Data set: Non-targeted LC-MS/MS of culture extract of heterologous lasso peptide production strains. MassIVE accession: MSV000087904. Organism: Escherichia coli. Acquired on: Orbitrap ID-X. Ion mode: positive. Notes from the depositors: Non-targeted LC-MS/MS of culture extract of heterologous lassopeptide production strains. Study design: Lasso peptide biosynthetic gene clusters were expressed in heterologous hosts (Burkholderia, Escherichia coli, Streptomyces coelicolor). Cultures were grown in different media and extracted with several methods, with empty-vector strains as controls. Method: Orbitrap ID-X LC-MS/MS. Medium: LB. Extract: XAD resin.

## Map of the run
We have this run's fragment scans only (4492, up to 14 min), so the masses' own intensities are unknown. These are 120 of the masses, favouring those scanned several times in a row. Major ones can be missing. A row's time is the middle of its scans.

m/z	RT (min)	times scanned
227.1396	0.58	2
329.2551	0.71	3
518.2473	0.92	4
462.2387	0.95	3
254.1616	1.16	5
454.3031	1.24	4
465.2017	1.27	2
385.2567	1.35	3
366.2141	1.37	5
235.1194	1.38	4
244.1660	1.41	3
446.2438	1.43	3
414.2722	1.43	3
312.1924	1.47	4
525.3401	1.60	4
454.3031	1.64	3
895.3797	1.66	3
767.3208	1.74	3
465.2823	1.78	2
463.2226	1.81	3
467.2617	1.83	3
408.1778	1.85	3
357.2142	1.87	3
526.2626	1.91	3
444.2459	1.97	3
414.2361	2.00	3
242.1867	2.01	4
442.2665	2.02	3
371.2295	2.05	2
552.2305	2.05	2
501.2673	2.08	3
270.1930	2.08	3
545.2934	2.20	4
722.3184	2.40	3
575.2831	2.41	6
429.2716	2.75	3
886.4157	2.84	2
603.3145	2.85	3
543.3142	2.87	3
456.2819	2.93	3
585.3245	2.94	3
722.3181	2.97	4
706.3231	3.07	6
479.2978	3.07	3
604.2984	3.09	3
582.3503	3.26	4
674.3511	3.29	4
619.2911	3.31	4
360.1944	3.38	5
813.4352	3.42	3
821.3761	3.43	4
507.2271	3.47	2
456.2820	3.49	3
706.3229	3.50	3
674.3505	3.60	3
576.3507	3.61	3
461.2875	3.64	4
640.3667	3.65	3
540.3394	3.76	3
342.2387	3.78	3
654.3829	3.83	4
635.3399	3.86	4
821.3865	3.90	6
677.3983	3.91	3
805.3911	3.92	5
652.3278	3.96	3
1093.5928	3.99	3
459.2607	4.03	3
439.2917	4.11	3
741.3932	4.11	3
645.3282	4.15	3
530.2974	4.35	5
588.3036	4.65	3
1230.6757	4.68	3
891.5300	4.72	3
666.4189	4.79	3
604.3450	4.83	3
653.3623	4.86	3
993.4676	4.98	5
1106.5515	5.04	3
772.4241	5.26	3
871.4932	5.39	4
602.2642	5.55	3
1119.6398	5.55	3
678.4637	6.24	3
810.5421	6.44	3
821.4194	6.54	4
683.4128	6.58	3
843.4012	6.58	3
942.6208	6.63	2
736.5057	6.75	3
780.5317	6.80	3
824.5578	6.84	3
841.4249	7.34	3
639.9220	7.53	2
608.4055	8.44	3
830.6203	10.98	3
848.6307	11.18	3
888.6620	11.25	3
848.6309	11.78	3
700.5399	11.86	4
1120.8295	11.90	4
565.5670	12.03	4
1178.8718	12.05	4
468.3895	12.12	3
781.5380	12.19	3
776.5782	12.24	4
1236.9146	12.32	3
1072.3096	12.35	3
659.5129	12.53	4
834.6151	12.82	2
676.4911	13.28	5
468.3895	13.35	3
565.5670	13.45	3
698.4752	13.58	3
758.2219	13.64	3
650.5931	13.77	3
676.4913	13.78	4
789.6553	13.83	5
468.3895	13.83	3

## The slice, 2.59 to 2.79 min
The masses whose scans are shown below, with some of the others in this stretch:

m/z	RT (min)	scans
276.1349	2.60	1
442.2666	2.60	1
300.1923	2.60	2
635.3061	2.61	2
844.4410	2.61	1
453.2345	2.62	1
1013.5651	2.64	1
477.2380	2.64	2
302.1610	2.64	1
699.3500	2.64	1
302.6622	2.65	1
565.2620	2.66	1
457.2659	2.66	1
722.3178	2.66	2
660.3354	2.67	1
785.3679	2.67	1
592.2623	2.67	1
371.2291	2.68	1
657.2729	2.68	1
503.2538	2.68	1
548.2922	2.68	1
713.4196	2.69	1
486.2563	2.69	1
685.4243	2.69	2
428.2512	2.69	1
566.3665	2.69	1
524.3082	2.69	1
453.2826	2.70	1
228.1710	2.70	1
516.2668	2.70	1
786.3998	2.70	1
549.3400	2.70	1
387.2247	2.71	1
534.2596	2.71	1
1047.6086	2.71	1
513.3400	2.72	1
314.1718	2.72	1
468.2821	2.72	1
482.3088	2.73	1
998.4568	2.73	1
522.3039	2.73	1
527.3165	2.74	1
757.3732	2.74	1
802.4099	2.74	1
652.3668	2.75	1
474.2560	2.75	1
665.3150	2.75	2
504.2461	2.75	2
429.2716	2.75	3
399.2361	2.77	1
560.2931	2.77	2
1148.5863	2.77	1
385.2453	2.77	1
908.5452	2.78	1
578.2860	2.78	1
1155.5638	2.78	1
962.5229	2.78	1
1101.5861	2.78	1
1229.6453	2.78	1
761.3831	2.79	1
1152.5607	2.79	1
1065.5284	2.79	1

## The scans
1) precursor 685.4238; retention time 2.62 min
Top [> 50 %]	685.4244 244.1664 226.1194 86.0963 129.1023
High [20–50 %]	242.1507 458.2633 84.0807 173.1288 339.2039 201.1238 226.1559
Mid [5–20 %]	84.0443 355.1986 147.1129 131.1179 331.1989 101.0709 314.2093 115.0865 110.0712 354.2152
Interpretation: Best ion formula, uncertain: C31H57N8O9+. A better scan would help confirm this. Estimated probability 0.70.
Annotated peaks: 685.4244: C31H57N8O9+ (precursor); 458.2633: C22H38N2O8+•; 314.2093: C16H24N7+; 244.1664: C11H22N3O3+; 242.1507: C11H20N3O3+; 226.1194: C10H16N3O3+; 201.1238: C9H17N2O3+; 173.1288: C8H17N2O2+; 147.1129: C6H15N2O2+; 131.1179: C6H15N2O+; 129.1023: C6H13N2O+; 115.0865: C5H11N2O+; 110.0712: C5H8N3+; 101.0709: C4H9N2O+; 86.0963: C5H12N+; 84.0807: C5H10N+; 84.0443: C4H6NO+

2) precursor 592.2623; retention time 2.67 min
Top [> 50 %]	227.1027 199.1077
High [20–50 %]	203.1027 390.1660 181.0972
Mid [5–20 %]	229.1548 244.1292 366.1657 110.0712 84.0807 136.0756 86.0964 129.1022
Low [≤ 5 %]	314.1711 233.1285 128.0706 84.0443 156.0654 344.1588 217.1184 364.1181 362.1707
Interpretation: Best ion formula, uncertain: C27H38N5O10+. Estimated probability 0.59.
Structure candidates for C27H37N5O10 [M+H]+, most likely first: CC(NC(=O)C(CCC(=O)O)NC(=O)C(Cc1ccccc1)NC(=O)C(CCC(=O)O)NC(=O)C1CCCN1)C(=O)O (in silico) 11%; none of these 89%
Annotated peaks: 390.1660: C19H24N3O6+; 366.1657: C17H24N3O6+; 244.1292: C10H18N3O4+; 229.1548: C11H21N2O3+; 227.1027: C10H15N2O4+; 203.1027: C8H15N2O4+; 199.1077: C9H15N2O3+; 181.0972: C9H13N2O2+; 136.0756: C8H10NO+; 129.1022: C6H13N2O+; 110.0712: C5H8N3+; 86.0964: C5H12N+; 84.0807: C5H10N+

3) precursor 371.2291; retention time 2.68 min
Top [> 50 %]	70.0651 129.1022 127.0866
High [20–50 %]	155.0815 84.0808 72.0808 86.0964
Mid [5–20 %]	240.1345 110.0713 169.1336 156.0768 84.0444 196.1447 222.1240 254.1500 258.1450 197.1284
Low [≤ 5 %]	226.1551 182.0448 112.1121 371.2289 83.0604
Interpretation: Ion C17H31N4O5+, likely [M+H]+ of C17H30N4O5; structure open. Estimated probability 0.99. Likely class: Polypeptides.
Annotated peaks: 371.2289: C17H31N4O5+ (precursor); 258.1450: C11H20N3O4+ (loss of C6H11NO); 254.1500: C12H20N3O3+ (loss of C5H11NO2); 240.1345: C11H18N3O3+ (loss of C6H13NO2); 226.1551: C11H20N3O2+ (loss of C6H11NO3); 222.1240: C11H16N3O2+ (loss of C6H15NO3); 197.1284: C10H17N2O2+ (loss of C7H14N2O3); 196.1447: C10H18N3O+ (loss of C7H13NO4); 182.0448: C8H8NO4+ (loss of C9H23N3O); 169.1336: C9H17N2O+; 156.0768: C6H10N3O2+; 155.0815: C7H11N2O2+; 129.1022: C6H13N2O+; 127.0866: C6H11N2O+; 112.1121: C7H14N+; 110.0713: C5H8N3+; 86.0964: C5H12N+; 84.0808: C5H10N+; 84.0444: C4H6NO+; 72.0808: C4H10N+; 70.0651: C4H8N+

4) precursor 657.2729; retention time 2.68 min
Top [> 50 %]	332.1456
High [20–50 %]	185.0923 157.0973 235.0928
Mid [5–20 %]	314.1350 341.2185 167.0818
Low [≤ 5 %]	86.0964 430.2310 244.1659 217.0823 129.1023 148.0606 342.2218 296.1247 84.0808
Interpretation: Ion C27H41N6O13+, likely [M+H]+ of C27H40N6O13; structure open. Estimated probability 0.93. Likely class: Peptidomimetics.
Structure candidates for C27H40N6O13 [M+H]+, most likely first: CC(C)C(NC(=O)C(CC(=O)O)NC(=O)C1CCC(=O)N1)C(=O)N1CCCC1C(=O)NC(CO)C(=O)NC(CCC(=O)O)C(=O)O (in silico) 22%; none of these 78%
Annotated peaks: 341.2185: C16H29N4O4+; 332.1456: C13H22N3O7+; 314.1350: C13H20N3O6+; 185.0923: C8H13N2O3+; 167.0818: C8H11N2O2+; 157.0973: C7H13N2O2+; 86.0964: C5H12N+

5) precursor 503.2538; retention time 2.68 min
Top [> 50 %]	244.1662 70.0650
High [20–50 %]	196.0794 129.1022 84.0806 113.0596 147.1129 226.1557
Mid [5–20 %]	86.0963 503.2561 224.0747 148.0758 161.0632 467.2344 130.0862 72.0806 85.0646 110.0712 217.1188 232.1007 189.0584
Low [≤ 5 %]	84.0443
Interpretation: By mass alone: 147.1129 C6H15N2O2+, 130.0862 C6H12NO2+, 129.1022 C6H13N2O+, 113.0596 C6H9O2+, 110.0712 C5H8N3+, 86.0963 C5H12N+, 85.0646 C5H9O+, 84.0806 C5H10N+, 72.0806 C4H10N+, 70.0650 C4H8N+. Ranked ion formulas (unconfirmed): C22H39N4O7S+, score 0.12. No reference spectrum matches.

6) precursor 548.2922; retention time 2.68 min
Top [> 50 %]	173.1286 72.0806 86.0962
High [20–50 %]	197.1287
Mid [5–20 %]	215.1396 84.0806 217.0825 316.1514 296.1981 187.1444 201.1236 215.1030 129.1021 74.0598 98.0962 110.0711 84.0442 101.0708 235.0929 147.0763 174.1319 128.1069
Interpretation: By mass alone: 173.1286 C8H17N2O2+, 147.0763 C5H11N2O3+, 129.1021 C6H13N2O+, 128.1069 C7H14NO+, 110.0711 C5H8N3+, 101.0708 C4H9N2O+, 98.0962 C6H12N+, 86.0962 C5H12N+, 84.0806 C5H10N+, 84.0442 C4H6NO+, 74.0598 C3H8NO+, 72.0806 C4H10N+. Formula: undetermined. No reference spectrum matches.

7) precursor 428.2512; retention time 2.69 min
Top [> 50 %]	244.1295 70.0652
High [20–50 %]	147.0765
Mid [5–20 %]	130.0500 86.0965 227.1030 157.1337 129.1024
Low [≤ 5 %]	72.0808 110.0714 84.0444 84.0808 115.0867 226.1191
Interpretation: Ion C19H34N5O6+, likely [M+H]+ of C19H33N5O6; structure open. Estimated probability 1.00. Likely class: Polypeptides.
Structure candidates for C19H33N5O6 [M+H]+, most likely first: CCC(C)C(NC(=O)C(C)N)C(=O)N1CCCC1C(=O)NC(CCC(N)=O)C(=O)O (in silico) 10%; CC(C)CC(NC(=O)C(C)N)C(=O)N1CCCC1C(=O)NC(CCC(N)=O)C(=O)O (in silico) 7%; none of these 83%
Annotated peaks: 244.1295: C10H18N3O4+ (loss of C9H16N2O2); 227.1030: C10H15N2O4+; 157.1337: C8H17N2O+; 147.0765: C5H11N2O3+; 130.0500: C5H8NO3+; 129.1024: C6H13N2O+; 110.0714: C5H8N3+; 86.0965: C5H12N+; 72.0808: C4H10N+; 70.0652: C4H8N+

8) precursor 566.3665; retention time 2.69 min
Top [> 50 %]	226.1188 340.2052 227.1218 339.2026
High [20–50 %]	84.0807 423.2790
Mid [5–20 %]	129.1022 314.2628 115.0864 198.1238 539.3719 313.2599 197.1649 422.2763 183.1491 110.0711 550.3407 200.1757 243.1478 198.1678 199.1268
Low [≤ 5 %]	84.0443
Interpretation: Best ion formula, uncertain: C27H48N7O6+. Estimated probability 0.86.
Annotated peaks: 422.2763: C21H36N5O4+ (loss of C6H12N2O2); 339.2026: C16H27N4O4+; 313.2599: C16H33N4O2+; 226.1188: C10H16N3O3+; 200.1757: C10H22N3O+; 198.1238: C9H16N3O2+; 197.1649: C11H21N2O+; 183.1491: C10H19N2O+; 129.1022: C6H13N2O+; 115.0864: C5H11N2O+; 110.0711: C5H8N3+; 84.0807: C5H10N+; 84.0443: C4H6NO+

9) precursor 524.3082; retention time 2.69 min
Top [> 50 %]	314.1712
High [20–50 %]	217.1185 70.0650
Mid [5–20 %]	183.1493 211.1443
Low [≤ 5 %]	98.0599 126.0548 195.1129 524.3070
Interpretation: Ion C25H42N5O7+, likely [M+H]+ of C25H41N5O7; structure open. Estimated probability 0.99. Likely class: Polypeptides.
Structure candidates for C25H41N5O7 [M+H]+, most likely first: CCC(C)C(NC(=O)C1CCCN1)C(=O)N1CCCC1C(=O)N1CCCC1C(=O)NC(C(=O)O)C(C)O (in silico) 16%; CC(C)CC(NC(=O)C1CCCN1)C(=O)N1CCCC1C(=O)N1CCCC1C(=O)NC(C(=O)O)C(C)O (in silico) 8%; none of these 76%
Annotated peaks: 524.3070: C25H42N5O7+ (precursor); 314.1712: C14H24N3O5+; 217.1185: C9H17N2O4+; 211.1443: C11H19N2O2+; 183.1493: C10H19N2O+; 70.0650: C4H8N+

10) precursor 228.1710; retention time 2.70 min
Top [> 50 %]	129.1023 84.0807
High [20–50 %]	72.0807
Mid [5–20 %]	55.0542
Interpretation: Ion formula C11H22N3O2+; adduct and structure open. Estimated probability 0.98. Likely class: Carboxylic acids and derivatives.
Annotated peaks: 129.1023: C6H13N2O+ (loss of C5H9NO); 84.0807: C5H10N+ (loss of C6H12N2O2); 72.0807: C4H10N+ (loss of C7H12N2O2); 55.0542: C4H7+ (loss of C7H15N3O2)

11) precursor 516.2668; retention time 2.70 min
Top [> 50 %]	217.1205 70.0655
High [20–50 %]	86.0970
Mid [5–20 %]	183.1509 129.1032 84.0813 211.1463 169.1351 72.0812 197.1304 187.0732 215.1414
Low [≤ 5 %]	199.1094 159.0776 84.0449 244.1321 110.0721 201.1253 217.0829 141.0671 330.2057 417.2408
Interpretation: Ion formula C22H38N5O9+; adduct and structure open. Estimated probability 0.98.
Annotated peaks: 217.1205: C12H15N3O+•; 129.1032: C6H13N2O+; 86.0970: C5H12N+; 84.0813: C5H10N+; 84.0449: C4H6NO+; 72.0812: C4H10N+; 70.0655: C4H8N+

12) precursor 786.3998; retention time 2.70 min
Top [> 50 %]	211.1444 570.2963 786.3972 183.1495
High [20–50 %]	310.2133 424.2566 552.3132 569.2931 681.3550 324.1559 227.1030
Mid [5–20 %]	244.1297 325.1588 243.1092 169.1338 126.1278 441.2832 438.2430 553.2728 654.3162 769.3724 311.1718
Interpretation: Mass differences fit NH3 to 769.3724. By mass alone: 169.1338 C9H17N2O+, 126.1278 C8H16N+. Formula: undetermined. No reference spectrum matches.

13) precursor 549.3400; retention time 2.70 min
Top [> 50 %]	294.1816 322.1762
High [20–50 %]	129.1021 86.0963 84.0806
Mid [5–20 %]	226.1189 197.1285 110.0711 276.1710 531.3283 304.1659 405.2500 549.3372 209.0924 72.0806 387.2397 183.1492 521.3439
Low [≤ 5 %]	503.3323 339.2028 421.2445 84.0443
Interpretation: Ion C27H45N6O6+, likely [M+H]+ of C27H44N6O6; structure open. Estimated probability 0.95.
Annotated peaks: 549.3372: C27H45N6O6+ (precursor); 531.3283: C27H43N6O5+ (loss of H2O); 521.3439: C26H45N6O5+ (loss of CO); 405.2500: C21H33N4O4+ (loss of C6H12N2O2); 387.2397: C21H31N4O3+ (loss of C6H14N2O3); 322.1762: C16H24N3O4+; 304.1659: C16H22N3O3+; 294.1816: C15H24N3O3+; 276.1710: C15H22N3O2+; 226.1189: C10H16N3O3+; 209.0924: C10H13N2O3+; 197.1285: C10H17N2O2+; 183.1492: C10H19N2O+; 129.1021: C6H13N2O+; 110.0711: C5H8N3+; 86.0963: C5H12N+; 84.0806: C5H10N+; 72.0806: C4H10N+

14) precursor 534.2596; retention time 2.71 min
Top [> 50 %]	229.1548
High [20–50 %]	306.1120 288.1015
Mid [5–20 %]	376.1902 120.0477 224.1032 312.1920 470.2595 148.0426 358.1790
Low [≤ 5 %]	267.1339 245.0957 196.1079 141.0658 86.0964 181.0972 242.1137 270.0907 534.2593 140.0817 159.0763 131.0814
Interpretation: Ion C22H40N5O8S+, likely [M+H]+ of C22H39N5O8S; structure open. Estimated probability 0.96. Likely class: Polypeptides.
Annotated peaks: 534.2593: C22H40N5O8S+ (precursor); 470.2595: C21H36N5O7+ (loss of CH4OS); 376.1902: C16H30N3O5S+ (loss of C6H10N2O3); 358.1790: C16H28N3O4S+ (loss of C6H12N2O4); 312.1920: C15H26N3O4+; 306.1120: C11H20N3O5S+; 267.1339: C13H19N2O4+; 229.1548: C11H21N2O3+; 224.1032: C10H14N3O3+; 148.0426: C5H10NO2S+; 120.0477: C4H10NOS+

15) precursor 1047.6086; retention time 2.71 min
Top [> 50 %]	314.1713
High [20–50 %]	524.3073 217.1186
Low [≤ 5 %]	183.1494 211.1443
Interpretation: Elutes with scan 9, and the two masses fit one molecule, C25H41N5O7, as [M+H]+ there and [2M+H]+ here. So this ion is probably C50H83N10O14+.
Annotated peaks: 217.1186: C9H17N2O4+; 211.1443: C11H19N2O2+; 183.1494: C10H19N2O+

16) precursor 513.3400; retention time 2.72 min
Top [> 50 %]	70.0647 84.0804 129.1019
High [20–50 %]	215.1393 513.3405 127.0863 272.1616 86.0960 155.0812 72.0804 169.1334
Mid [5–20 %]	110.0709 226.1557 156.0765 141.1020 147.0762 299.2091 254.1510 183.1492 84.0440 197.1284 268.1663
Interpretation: Ion C24H45N6O6+, likely [M+H]+ of C24H44N6O6; structure open. Estimated probability 0.98. Likely class: Polypeptides.
Annotated peaks: 513.3405: C24H45N6O6+ (precursor); 268.1663: C13H22N3O3+; 226.1557: C11H20N3O2+; 215.1393: C10H19N2O3+; 197.1284: C10H17N2O2+; 183.1492: C10H19N2O+; 169.1334: C9H17N2O+; 156.0765: C6H10N3O2+; 155.0812: C7H11N2O2+; 147.0762: C5H11N2O3+; 141.1020: C7H13N2O+; 129.1019: C6H13N2O+; 127.0863: C6H11N2O+; 110.0709: C5H8N3+; 86.0960: C5H12N+; 84.0804: C5H10N+; 84.0440: C4H6NO+; 72.0804: C4H10N+; 70.0647: C4H8N+

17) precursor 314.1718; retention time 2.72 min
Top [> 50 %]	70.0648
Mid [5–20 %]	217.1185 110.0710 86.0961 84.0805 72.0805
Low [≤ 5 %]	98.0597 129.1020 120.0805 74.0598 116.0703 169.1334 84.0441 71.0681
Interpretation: Best ion formula, uncertain: C14H24N3O5+. Estimated probability 0.68.
Annotated peaks: 217.1185: C9H17N2O4+ (loss of C5H7NO); 129.1020: C6H13N2O+ (loss of C8H11NO4); 110.0710: C5H8N3+; 98.0597: C5H8NO+; 86.0961: C5H12N+; 84.0805: C5H10N+; 72.0805: C4H10N+; 70.0648: C4H8N+

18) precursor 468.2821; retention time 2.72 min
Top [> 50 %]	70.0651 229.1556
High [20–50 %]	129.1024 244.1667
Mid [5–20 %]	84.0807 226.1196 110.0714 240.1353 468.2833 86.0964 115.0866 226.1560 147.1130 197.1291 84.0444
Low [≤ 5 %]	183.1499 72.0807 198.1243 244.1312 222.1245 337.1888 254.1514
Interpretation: Ion C22H38N5O6+, likely [M+H]+ of C22H37N5O6; structure open. Estimated probability 0.94. Likely class: Polypeptides.
Structure candidates for C22H37N5O6 [M+H]+, most likely first: CC(C)CC(NC(=O)C1CCC(=O)N1)C(=O)N1CCCC1C(=O)NC(CCCCN)C(=O)O (in silico) 12%; CCC(C)C(NC(=O)C1CCC(=O)N1)C(=O)N1CCCC1C(=O)NC(CCCCN)C(=O)O (in silico) 6%; none of these 82%
Annotated peaks: 468.2833: C22H38N5O6+ (precursor); 240.1353: C13H20O4+•; 229.1556: C11H21N2O3+; 197.1291: C10H17N2O2+; 183.1499: C10H19N2O+; 147.1130: C6H15N2O2+; 129.1024: C6H13N2O+; 115.0866: C5H11N2O+; 110.0714: C5H8N3+; 86.0964: C5H12N+; 84.0807: C5H10N+; 84.0444: C4H6NO+; 72.0807: C4H10N+; 70.0651: C4H8N+

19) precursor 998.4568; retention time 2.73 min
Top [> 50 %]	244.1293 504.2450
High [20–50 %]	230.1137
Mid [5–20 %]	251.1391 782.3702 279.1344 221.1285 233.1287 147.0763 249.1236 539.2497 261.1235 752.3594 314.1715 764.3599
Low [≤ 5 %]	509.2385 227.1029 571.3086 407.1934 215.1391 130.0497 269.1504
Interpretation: Best ion formula, uncertain: C40H72N9O16S2+. This ion alone may not settle the call. Estimated probability 0.70.
Annotated peaks: 147.0763: C5H11N2O3+

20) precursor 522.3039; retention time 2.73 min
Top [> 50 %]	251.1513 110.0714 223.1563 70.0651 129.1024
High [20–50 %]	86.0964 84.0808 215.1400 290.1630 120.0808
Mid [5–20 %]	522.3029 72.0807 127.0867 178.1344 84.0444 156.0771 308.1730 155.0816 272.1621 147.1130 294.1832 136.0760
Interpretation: Best ion formula, uncertain: C24H40N7O6+. Estimated probability 0.54.
Annotated peaks: 522.3029: C24H40N7O6+ (precursor); 290.1630: C16H22N2O3+•; 272.1621: C13H18N7+; 251.1513: C14H21NO3+•; 178.1344: C10H16N3+; 156.0771: C6H10N3O2+; 155.0816: C7H11N2O2+; 147.1130: C6H15N2O2+; 136.0760: C8H10NO+; 129.1024: C6H13N2O+; 127.0867: C6H11N2O+; 120.0808: C8H10N+; 110.0714: C5H8N3+; 86.0964: C5H12N+; 84.0808: C5H10N+; 84.0444: C4H6NO+; 72.0807: C4H10N+; 70.0651: C4H8N+

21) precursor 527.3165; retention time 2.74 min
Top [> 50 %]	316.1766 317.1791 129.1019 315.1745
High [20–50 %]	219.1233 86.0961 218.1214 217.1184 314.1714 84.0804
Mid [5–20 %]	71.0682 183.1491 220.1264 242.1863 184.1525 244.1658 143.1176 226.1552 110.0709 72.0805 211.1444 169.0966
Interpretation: By mass alone: 143.1176 C7H15N2O+, 110.0709 C5H8N3+, 86.0961 C5H12N+, 84.0804 C5H10N+, 72.0805 C4H10N+. Formula: undetermined. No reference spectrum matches.

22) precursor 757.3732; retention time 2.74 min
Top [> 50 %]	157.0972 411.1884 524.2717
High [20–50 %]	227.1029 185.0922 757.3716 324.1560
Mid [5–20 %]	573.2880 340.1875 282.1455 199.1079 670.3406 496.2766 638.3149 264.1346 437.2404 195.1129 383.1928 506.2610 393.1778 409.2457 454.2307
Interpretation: Ion C32H53N8O13+, likely [M+H]+ of C32H52N8O13; structure open. Estimated probability 0.96. Likely class: Polypeptides.
Annotated peaks: 757.3716: C32H53N8O13+ (precursor); 670.3406: C29H48N7O11+ (loss of C3H5NO2); 638.3149: C28H44N7O10+ (loss of C4H9NO3); 573.2880: C24H41N6O10+ (loss of C8H12N2O3); 454.2307: C20H32N5O7+; 437.2404: C21H33N4O6+; 264.1346: C13H18N3O3+; 227.1029: C10H15N2O4+; 199.1079: C9H15N2O3+; 195.1129: C10H15N2O2+; 185.0922: C8H13N2O3+; 157.0972: C7H13N2O2+

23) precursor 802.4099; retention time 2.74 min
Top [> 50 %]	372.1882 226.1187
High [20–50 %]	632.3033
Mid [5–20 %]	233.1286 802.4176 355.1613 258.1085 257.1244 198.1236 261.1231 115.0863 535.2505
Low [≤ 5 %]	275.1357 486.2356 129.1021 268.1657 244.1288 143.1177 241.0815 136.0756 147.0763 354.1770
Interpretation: Ion C37H56N9O11+, likely [M+H]+ of C37H55N9O11; structure open. Estimated probability 0.98.
Annotated peaks: 802.4176: C37H56N9O11+ (precursor); 632.3033: C29H42N7O9+ (loss of C8H14N2O2); 535.2505: C24H35N6O8+; 486.2356: C24H32N5O6+; 261.1231: C14H17N2O3+; 258.1085: C10H16N3O5+; 257.1244: C10H17N4O4+; 233.1286: C13H17N2O2+; 226.1187: C10H16N3O3+; 198.1236: C9H16N3O2+; 115.0863: C5H11N2O+

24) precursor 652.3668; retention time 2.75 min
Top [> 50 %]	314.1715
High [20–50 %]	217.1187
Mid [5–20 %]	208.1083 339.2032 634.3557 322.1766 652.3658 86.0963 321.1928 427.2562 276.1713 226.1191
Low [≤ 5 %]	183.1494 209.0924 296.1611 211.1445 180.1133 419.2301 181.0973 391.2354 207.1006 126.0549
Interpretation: Ion C30H50N7O9+, likely [M+H]+ of C30H49N7O9; structure open. Estimated probability 0.98.
Structure candidates for C30H49N7O9 [M+H]+, most likely first: CC(C)CC(NC(=O)C1CCCN1C(=O)C(N)CCC(N)=O)C(=O)N1CCCC1C(=O)N1CCCC1C(=O)NC(C(=O)O)C(C)O (in silico) 16%; none of these 84%
Annotated peaks: 652.3658: C30H50N7O9+ (precursor); 634.3557: C30H48N7O8+ (loss of H2O); 427.2562: C20H35N4O6+; 339.2032: C16H27N4O4+; 321.1928: C16H25N4O3+; 276.1713: C15H22N3O2+; 226.1191: C10H16N3O3+; 211.1445: C11H19N2O2+; 209.0924: C10H13N2O3+; 208.1083: C10H14N3O2+; 183.1494: C10H19N2O+; 86.0963: C5H12N+

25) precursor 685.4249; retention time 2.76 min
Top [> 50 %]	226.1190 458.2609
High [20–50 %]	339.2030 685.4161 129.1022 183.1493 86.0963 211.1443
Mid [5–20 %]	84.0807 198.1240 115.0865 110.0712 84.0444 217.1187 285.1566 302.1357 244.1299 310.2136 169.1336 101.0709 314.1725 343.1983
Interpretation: Best ion formula, uncertain: C31H57N8O9+. Estimated probability 0.78.
Annotated peaks: 685.4161: C31H57N8O9+ (precursor); 458.2609: C20H36N5O7+; 314.1725: C15H20N7O+; 226.1190: C10H16N3O3+; 211.1443: C11H19N2O2+; 198.1240: C9H16N3O2+; 183.1493: C10H19N2O+; 169.1336: C9H17N2O+; 129.1022: C6H13N2O+; 115.0865: C5H11N2O+; 110.0712: C5H8N3+; 101.0709: C4H9N2O+; 86.0963: C5H12N+; 84.0807: C5H10N+; 84.0444: C4H6NO+

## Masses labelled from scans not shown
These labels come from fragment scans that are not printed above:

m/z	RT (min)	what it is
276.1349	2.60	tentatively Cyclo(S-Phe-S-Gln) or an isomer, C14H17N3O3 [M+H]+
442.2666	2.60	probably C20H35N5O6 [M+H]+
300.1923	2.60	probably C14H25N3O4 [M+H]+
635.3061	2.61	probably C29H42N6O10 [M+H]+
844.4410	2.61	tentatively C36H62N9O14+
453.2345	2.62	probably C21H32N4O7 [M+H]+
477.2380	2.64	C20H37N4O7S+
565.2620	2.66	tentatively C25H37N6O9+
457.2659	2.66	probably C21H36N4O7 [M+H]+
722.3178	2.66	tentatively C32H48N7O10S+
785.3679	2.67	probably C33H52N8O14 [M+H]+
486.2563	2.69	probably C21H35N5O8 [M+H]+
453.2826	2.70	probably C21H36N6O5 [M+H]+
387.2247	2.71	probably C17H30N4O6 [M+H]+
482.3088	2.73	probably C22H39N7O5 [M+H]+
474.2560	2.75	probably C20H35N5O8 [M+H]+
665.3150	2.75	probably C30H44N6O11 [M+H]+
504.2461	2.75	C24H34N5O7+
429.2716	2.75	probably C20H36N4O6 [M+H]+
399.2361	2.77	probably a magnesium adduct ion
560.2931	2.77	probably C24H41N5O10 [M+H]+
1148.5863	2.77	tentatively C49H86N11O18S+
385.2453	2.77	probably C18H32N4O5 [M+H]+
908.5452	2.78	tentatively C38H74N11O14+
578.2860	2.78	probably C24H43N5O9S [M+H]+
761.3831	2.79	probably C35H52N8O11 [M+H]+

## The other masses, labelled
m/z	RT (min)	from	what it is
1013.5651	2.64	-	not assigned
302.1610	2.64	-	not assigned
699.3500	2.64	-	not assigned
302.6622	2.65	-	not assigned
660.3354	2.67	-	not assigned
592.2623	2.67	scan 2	tentatively C27H38N5O10+
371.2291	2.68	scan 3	probably C17H30N4O5 [M+H]+
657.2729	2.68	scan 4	probably C27H40N6O13 [M+H]+
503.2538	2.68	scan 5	not assigned
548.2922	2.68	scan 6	not assigned
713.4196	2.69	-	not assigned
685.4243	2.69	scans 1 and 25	tentatively C31H57N8O9+
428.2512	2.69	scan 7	probably C19H33N5O6 [M+H]+
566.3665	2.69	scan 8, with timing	probably [M+NH4]+ of the molecule that gives 549.3400 (C27H44N6O6)
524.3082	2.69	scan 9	probably C25H41N5O7 [M+H]+
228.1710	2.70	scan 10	C11H22N3O2+
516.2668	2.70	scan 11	C22H38N5O9+
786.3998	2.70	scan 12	not assigned
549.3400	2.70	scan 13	probably C27H44N6O6 [M+H]+
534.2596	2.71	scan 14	probably C22H39N5O8S [M+H]+
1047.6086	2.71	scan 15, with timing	probably [2M+H]+ of the molecule that gives 524.3082 (C25H41N5O7)
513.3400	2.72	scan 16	probably C24H44N6O6 [M+H]+
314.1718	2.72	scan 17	tentatively C14H24N3O5+
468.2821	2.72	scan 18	probably C22H37N5O6 [M+H]+
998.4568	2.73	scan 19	tentatively C40H72N9O16S2+
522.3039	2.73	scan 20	tentatively C24H40N7O6+
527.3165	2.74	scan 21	not assigned
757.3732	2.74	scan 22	probably C32H52N8O13 [M+H]+
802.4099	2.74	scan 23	probably C37H55N9O11 [M+H]+
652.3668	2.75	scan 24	probably C30H49N7O9 [M+H]+
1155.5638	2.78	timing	probably [2M+H]+ of the molecule that gives 578.2860 (C24H43N5O9S)
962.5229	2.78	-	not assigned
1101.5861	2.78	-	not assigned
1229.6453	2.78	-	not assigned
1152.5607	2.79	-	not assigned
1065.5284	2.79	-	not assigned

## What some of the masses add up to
- At 2.69 min, 2 masses probably come from one molecule, C25H41N5O7: 524.3082 [M+H]+ and 1047.6086 [2M+H]+.
- At 2.70 min, 2 masses probably come from one molecule, C27H44N6O6: 549.3400 [M+H]+ and 566.3665 [M+NH4]+.
- At 2.78 min, 2 masses probably come from one molecule, C24H43N5O9S: 578.2860 [M+H]+ and 1155.5638 [2M+H]+.